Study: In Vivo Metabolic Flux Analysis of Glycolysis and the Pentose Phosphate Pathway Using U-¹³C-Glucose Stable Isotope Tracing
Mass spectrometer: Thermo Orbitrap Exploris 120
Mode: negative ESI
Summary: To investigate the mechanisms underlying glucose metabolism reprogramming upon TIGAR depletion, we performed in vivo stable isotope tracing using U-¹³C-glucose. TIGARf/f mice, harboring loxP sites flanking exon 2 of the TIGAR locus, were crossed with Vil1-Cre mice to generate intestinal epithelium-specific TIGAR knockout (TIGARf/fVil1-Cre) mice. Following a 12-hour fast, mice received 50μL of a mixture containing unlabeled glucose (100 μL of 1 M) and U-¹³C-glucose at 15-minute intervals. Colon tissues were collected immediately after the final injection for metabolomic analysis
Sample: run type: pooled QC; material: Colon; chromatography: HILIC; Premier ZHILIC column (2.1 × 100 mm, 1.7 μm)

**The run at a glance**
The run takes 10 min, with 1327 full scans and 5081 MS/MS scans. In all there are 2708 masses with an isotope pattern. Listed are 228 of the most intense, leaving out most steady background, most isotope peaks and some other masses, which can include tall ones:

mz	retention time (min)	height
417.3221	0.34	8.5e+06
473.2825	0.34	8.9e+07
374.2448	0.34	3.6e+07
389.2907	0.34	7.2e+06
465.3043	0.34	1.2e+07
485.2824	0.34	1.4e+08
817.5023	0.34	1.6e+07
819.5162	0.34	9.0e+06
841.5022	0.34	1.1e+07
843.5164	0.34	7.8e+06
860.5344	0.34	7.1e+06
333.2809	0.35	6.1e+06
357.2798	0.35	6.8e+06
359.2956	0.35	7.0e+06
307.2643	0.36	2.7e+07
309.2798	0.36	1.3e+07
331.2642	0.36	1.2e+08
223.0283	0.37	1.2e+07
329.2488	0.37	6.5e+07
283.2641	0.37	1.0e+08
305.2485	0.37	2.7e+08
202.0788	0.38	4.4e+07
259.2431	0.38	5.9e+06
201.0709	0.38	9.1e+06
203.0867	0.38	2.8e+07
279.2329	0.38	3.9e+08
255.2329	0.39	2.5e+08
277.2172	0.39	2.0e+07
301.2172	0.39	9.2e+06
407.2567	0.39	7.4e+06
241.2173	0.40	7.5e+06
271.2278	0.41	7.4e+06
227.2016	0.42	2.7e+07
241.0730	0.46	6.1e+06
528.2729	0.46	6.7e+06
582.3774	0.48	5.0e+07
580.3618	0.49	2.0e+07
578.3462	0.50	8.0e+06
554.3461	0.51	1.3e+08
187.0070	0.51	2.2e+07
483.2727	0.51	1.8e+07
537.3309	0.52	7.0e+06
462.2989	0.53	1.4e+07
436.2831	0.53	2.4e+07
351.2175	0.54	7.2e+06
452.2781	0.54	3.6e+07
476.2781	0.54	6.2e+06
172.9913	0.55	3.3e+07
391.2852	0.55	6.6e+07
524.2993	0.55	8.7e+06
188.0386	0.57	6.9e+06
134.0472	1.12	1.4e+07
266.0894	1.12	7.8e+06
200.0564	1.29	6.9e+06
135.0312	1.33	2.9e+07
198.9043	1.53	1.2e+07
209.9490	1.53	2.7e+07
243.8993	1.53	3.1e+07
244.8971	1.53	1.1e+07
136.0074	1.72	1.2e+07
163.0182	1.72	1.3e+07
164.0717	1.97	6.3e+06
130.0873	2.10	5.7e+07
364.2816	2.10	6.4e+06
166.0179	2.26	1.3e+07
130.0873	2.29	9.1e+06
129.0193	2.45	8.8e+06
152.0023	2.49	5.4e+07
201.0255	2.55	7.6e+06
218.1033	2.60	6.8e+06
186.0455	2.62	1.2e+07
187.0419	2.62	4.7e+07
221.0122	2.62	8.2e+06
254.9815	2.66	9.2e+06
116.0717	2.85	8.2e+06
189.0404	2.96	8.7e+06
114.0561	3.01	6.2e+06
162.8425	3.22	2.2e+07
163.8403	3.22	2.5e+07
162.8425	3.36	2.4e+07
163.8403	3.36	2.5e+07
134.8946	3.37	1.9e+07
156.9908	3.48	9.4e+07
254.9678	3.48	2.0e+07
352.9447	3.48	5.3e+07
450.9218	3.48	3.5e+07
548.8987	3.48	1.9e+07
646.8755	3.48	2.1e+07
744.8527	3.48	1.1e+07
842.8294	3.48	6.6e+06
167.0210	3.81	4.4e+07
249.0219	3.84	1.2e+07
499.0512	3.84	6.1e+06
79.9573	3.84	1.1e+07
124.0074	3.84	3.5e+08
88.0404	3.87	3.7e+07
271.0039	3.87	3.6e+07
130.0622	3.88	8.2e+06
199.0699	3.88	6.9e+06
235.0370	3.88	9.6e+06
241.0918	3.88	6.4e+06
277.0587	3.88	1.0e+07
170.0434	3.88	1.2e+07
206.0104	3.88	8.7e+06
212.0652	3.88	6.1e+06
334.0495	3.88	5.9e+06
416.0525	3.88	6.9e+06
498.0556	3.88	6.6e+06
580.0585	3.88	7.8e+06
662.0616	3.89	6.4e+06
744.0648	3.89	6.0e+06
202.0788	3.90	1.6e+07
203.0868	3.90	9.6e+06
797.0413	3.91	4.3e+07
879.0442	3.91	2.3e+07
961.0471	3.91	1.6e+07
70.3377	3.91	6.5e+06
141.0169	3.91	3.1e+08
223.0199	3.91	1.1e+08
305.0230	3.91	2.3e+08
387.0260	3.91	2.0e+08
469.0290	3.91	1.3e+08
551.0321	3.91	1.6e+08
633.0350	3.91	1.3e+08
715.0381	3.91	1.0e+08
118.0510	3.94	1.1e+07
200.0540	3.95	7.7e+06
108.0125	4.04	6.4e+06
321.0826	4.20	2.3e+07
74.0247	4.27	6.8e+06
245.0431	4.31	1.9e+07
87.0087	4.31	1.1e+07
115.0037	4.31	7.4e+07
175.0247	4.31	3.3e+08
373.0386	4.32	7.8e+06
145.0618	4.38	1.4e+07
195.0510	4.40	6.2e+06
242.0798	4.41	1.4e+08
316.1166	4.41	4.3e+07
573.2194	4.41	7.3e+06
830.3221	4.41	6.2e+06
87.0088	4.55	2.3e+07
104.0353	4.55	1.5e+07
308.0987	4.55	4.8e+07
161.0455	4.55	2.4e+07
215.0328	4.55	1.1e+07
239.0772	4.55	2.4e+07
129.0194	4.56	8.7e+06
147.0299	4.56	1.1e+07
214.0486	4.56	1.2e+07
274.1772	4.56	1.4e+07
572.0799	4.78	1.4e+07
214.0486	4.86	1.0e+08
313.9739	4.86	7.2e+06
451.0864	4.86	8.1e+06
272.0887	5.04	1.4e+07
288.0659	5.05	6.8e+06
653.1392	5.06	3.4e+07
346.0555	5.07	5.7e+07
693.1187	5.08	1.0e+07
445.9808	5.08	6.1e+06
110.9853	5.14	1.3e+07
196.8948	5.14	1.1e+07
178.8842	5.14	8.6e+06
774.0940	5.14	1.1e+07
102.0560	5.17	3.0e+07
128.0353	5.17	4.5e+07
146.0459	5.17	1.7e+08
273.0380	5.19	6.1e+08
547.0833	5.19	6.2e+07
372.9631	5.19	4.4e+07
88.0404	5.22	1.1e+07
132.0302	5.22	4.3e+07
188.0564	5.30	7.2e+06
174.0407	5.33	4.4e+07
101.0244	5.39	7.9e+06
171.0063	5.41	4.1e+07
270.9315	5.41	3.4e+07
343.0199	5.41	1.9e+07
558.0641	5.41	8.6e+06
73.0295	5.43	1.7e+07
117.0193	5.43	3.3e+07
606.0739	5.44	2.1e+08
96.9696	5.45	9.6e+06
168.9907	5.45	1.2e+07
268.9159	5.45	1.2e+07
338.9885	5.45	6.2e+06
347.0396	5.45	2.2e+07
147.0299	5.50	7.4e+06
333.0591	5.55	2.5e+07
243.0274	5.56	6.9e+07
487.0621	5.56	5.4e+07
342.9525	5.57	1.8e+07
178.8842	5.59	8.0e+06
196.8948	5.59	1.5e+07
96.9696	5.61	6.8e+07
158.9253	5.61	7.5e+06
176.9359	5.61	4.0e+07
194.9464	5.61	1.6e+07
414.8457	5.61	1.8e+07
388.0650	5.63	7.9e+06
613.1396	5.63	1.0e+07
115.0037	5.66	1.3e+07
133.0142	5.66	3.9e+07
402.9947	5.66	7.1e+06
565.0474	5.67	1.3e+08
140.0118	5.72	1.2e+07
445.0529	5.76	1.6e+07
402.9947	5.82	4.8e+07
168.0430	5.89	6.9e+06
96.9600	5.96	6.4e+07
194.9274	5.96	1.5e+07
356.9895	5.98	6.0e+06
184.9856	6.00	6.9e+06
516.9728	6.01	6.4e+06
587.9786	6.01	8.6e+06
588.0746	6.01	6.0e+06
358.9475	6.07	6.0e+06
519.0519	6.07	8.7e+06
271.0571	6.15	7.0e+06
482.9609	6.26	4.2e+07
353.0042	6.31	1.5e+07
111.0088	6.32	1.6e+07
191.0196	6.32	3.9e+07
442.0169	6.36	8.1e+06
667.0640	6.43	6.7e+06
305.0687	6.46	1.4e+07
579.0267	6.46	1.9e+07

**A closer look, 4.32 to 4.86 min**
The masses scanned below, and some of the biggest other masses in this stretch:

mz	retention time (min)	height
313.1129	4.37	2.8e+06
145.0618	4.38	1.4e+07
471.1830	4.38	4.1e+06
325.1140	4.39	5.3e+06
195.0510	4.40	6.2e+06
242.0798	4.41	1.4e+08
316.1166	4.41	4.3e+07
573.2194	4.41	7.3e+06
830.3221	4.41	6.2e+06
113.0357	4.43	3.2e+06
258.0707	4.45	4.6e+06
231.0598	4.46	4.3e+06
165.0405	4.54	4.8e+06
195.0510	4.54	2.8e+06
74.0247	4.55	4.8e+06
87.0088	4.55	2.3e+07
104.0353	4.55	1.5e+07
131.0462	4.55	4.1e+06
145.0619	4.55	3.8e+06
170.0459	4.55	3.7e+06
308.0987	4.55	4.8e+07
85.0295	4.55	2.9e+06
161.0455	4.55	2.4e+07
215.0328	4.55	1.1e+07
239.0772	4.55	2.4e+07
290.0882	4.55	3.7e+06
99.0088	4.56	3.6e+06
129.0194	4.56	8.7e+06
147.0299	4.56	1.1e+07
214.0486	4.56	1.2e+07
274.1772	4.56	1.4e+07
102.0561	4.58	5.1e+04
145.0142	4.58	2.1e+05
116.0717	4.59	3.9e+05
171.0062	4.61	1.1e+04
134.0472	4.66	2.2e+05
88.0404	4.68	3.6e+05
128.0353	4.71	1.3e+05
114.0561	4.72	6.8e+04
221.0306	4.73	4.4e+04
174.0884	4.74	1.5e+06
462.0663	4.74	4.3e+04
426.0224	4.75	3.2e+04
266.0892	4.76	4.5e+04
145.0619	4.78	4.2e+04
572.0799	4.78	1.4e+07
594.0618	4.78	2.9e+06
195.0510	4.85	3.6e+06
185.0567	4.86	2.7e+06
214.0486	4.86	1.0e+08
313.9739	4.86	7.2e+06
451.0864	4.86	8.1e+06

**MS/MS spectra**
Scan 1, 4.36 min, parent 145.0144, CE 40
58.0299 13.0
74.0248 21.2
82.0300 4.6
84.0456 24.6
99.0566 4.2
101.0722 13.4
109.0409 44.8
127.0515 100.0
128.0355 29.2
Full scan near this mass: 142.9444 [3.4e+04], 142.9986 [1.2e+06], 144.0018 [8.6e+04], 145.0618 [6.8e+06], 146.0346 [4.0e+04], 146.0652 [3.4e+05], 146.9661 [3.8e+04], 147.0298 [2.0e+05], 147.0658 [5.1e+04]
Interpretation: Ion formula C5H5O5-; adduct and structure open. Much of the strong signal is not assigned to this ion. The spectrum may be mixed.

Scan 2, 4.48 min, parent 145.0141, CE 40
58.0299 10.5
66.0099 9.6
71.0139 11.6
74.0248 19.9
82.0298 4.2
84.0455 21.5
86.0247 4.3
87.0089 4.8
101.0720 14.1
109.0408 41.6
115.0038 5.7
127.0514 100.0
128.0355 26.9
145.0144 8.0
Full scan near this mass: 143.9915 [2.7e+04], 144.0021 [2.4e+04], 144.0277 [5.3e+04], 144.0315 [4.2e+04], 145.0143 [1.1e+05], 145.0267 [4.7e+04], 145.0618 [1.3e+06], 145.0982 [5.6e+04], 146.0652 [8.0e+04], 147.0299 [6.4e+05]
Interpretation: Ion formula C5H5O5-; adduct and structure open. Much of the strong signal is not assigned to this ion. The spectrum may be mixed.

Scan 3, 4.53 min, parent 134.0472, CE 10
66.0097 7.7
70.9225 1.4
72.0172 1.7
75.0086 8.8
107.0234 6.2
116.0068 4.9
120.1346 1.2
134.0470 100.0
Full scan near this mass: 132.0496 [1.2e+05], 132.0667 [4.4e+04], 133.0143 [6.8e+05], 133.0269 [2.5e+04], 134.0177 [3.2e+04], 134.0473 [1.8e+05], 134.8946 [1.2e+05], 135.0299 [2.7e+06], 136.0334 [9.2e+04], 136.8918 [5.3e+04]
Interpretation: Ion formula C5H4N5-; adduct and structure open. A better scan would help confirm this.

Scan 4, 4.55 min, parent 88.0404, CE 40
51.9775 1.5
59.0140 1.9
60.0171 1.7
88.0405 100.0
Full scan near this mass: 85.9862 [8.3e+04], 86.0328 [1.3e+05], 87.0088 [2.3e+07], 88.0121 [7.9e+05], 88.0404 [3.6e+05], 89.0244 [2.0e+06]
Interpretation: Ion formula C3H6NO2-; adduct and structure open. Possibly formed in the source. The spectrum may be mixed.

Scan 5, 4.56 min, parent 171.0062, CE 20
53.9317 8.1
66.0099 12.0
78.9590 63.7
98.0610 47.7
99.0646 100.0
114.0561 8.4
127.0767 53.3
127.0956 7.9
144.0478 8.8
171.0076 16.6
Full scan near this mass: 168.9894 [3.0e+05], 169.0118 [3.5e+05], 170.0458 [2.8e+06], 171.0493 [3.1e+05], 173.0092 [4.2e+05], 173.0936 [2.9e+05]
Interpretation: Tentative composition C3H8O6P-. A better scan would help confirm this. Much of the strong signal is not assigned to this ion.

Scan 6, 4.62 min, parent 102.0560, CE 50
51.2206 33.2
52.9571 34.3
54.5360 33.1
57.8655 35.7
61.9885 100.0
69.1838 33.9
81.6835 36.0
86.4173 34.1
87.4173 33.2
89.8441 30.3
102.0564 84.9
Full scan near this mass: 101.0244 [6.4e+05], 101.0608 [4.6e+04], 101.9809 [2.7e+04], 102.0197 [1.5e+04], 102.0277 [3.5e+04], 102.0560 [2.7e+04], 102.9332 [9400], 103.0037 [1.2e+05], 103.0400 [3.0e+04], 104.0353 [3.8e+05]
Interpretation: Ion formula C4H8NO2-; adduct and structure open. A better scan would help confirm this. Much of the strong signal is not assigned to this ion. The spectrum may be mixed.

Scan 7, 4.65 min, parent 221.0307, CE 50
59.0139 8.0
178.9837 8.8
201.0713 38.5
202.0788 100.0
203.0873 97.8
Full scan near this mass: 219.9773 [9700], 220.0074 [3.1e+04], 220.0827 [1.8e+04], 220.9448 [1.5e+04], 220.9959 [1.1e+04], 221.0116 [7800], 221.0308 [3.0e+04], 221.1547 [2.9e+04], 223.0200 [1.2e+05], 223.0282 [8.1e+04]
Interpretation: Tentative composition C7H9O8-. This ion alone may not settle the call. Much of the strong signal is not assigned to this ion. The spectrum may be mixed.

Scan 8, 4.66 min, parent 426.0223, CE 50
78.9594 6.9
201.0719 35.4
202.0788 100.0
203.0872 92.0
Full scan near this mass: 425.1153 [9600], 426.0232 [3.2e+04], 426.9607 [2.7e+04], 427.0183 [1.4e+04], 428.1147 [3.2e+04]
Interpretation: Candidate ion formulas, none certain: C22H15Cl2NO2P-, score 0.08. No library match.

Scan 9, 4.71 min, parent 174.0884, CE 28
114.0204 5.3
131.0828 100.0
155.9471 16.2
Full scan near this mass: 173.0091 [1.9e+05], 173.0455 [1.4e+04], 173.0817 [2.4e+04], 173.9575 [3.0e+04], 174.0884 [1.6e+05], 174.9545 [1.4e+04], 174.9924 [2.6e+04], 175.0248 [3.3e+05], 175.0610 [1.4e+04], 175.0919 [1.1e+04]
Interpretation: Tentatively Citrulline, NC(=O)NCCCC(N)C(=O)O (C6H13N3O3, [M-H]-). Class: Carboxylic acids and derivatives.
Peak assignments:
  114.0204 C4H4NO3- (loss of C2H8N2)
  131.0828 C5H11N2O2- (loss of HNCO)
Possible structures for C6H13N3O3 [M-H]- (probability):
  Citrulline, NC(=O)NCCCC(N)C(=O)O 0.63
  other 0.37

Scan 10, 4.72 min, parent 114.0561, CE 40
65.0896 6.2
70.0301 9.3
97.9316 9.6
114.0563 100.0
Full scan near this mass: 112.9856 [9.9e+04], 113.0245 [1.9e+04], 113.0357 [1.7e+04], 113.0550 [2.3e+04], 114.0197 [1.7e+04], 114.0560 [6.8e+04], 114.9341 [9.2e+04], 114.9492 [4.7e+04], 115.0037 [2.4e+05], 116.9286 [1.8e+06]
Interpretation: Tentative composition C5H8NO2-.

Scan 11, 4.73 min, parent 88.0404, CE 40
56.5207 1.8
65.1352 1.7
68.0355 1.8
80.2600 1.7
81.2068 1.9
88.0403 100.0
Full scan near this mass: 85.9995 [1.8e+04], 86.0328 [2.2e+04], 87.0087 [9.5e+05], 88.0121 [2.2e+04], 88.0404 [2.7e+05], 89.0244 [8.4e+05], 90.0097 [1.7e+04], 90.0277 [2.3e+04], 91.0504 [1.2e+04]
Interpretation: Ion formula C3H6NO2-; adduct and structure open. A better scan would help confirm this.

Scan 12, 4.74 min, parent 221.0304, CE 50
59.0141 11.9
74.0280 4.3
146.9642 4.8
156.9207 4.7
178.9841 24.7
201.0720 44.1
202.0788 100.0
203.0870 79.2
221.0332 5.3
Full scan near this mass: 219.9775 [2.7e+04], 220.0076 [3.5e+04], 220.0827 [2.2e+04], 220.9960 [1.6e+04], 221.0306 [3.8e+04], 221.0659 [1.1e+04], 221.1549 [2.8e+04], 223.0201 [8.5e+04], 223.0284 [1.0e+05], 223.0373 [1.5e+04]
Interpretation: Ion formula C7H9O8-; adduct and structure open. This ion alone may not settle the call. Much of the strong signal is not assigned to this ion. The spectrum may be mixed.

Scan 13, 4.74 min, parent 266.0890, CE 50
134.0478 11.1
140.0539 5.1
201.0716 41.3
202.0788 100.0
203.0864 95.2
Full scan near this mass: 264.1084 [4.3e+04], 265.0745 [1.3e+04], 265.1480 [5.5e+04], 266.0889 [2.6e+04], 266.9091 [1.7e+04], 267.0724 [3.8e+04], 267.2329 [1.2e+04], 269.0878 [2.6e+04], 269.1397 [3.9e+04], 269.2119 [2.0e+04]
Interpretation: Tentative composition C10H12N5O4-. Much of the strong signal is not assigned to this ion.

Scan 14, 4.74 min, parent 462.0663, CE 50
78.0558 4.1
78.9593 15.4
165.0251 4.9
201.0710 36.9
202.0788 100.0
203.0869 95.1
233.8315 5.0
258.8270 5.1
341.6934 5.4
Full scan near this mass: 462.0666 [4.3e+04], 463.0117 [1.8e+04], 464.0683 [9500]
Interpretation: Reads as copper adduct ion (CuC14H25NO12-).

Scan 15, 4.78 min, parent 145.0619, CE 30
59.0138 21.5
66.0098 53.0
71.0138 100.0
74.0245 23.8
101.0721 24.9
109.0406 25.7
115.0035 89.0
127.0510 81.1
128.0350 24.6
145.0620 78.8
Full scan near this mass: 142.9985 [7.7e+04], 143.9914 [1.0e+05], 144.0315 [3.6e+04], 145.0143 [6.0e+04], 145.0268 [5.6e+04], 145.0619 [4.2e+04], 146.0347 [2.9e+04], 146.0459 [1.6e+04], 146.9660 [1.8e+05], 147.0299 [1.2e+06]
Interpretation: [M-H]- of C5H10N2O3, probably Glutamine, NC(=O)CCC(N)C(=O)O. Class: Carboxylic acids and derivatives. The spectrum may be mixed.
Peak assignments:
  59.0138 C2H3O2- acetate or sugar cross-ring ion
  71.0138 C3H3O2- (loss of C2H6N2O)
  74.0245 C2H4NO2- glycinate
  101.0721 C4H9N2O- (loss of CO2)
  109.0406 C5H5N2O- (loss of 2 H2O)
  127.0510 C5H7N2O2- (loss of H2O)
  128.0350 C5H6NO3- (loss of NH3)
  145.0620 C5H9N2O3- precursor
Possible structures for C5H10N2O3 [M-H]- (probability):
  Glutamine, NC(=O)CCC(N)C(=O)O 0.80
  other 0.20

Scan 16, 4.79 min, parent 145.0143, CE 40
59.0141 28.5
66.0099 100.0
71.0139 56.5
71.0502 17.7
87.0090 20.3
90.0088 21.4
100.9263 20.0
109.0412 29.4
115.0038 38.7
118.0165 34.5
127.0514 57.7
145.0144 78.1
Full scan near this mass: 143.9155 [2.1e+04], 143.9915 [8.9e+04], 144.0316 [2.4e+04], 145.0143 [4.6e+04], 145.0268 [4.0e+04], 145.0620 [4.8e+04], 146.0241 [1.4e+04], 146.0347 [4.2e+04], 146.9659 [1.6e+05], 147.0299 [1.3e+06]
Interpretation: Ion formula C5H5O5-; adduct and structure open. The spectrum may be mixed.

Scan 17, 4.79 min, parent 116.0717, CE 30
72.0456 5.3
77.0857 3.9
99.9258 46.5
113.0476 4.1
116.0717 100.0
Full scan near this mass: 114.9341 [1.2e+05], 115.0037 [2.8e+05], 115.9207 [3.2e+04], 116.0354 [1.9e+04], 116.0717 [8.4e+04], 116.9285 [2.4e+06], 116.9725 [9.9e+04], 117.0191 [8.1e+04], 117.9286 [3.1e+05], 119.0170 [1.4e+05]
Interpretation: Tentative composition C5H10NO2-.

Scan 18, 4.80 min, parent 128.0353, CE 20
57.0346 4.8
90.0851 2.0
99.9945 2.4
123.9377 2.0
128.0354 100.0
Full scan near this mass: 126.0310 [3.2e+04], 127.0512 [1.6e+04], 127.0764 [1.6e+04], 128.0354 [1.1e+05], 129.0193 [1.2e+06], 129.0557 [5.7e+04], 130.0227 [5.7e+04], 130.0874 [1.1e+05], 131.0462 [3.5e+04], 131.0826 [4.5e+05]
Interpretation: Ion formula C5H6NO3-; adduct and structure open.

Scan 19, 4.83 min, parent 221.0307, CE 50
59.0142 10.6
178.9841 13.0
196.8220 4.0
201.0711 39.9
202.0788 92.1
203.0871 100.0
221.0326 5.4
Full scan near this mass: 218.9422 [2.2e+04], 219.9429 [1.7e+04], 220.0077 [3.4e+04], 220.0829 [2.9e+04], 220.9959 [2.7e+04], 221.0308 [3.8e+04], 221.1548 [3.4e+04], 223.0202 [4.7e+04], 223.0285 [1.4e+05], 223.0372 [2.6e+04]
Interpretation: Tentative composition C7H9O8-. This ion alone may not settle the call. Much of the strong signal is not assigned to this ion. The spectrum may be mixed.

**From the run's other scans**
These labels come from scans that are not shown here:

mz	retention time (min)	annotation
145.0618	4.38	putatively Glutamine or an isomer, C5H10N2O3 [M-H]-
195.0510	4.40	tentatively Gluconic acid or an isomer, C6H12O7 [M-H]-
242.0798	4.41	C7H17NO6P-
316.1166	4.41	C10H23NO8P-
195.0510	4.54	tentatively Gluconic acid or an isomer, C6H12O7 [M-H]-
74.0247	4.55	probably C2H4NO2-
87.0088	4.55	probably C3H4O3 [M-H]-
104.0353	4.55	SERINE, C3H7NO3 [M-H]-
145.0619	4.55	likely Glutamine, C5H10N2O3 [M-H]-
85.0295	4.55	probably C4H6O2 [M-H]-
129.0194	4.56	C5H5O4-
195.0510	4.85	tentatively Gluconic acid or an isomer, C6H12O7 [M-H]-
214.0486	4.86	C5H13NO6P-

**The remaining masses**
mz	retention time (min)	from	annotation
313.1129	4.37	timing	probably [2M+Na-2H]- of the molecule that gives 145.0618 (putatively Glutamine or an isomer)
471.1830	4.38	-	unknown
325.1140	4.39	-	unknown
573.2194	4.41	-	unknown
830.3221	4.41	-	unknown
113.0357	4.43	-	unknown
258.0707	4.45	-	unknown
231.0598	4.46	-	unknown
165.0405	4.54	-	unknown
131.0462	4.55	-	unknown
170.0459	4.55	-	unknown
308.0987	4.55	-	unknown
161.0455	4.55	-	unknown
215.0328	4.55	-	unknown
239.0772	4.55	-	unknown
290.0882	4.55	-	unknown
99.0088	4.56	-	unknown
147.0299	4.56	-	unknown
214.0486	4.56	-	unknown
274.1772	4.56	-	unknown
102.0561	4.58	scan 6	probably C4H8NO2- (the spectrum may be mixed)
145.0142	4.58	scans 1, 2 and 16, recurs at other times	probably C5H5O5- (the spectrum may be mixed) (perhaps background, or a peak's tail)
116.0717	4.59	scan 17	tentatively C5H10NO2-
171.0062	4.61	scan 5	tentatively C3H8O6P- (the spectrum may be mixed)
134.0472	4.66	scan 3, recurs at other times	probably C5H4N5- (perhaps background, or a peak's tail)
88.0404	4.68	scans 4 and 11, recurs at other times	probably C3H6NO2- (the spectrum may be mixed) (perhaps background, or a peak's tail)
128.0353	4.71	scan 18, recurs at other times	probably C5H6NO3- (perhaps background, or a peak's tail)
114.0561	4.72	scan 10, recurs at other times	tentatively C5H8NO2- (perhaps background, or a peak's tail)
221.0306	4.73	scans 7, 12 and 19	tentatively C7H9O8- (the spectrum may be mixed)
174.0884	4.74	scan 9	tentatively Citrulline, C6H13N3O3 [M-H]-
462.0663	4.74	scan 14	probably a copper adduct ion
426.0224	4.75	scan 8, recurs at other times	unknown (perhaps background, or a peak's tail)
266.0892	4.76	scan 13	tentatively C10H12N5O4- (the spectrum may be mixed)
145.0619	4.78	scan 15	likely Glutamine, C5H10N2O3 [M-H]- (the spectrum may be mixed)
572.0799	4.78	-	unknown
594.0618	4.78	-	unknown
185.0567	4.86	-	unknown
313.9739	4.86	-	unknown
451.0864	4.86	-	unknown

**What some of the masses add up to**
- At 4.38 min, 2 masses probably come from one molecule, putatively Glutamine or an isomer (C5H10N2O3): 145.0618 [M-H]- and 313.1129 [2M+Na-2H]-.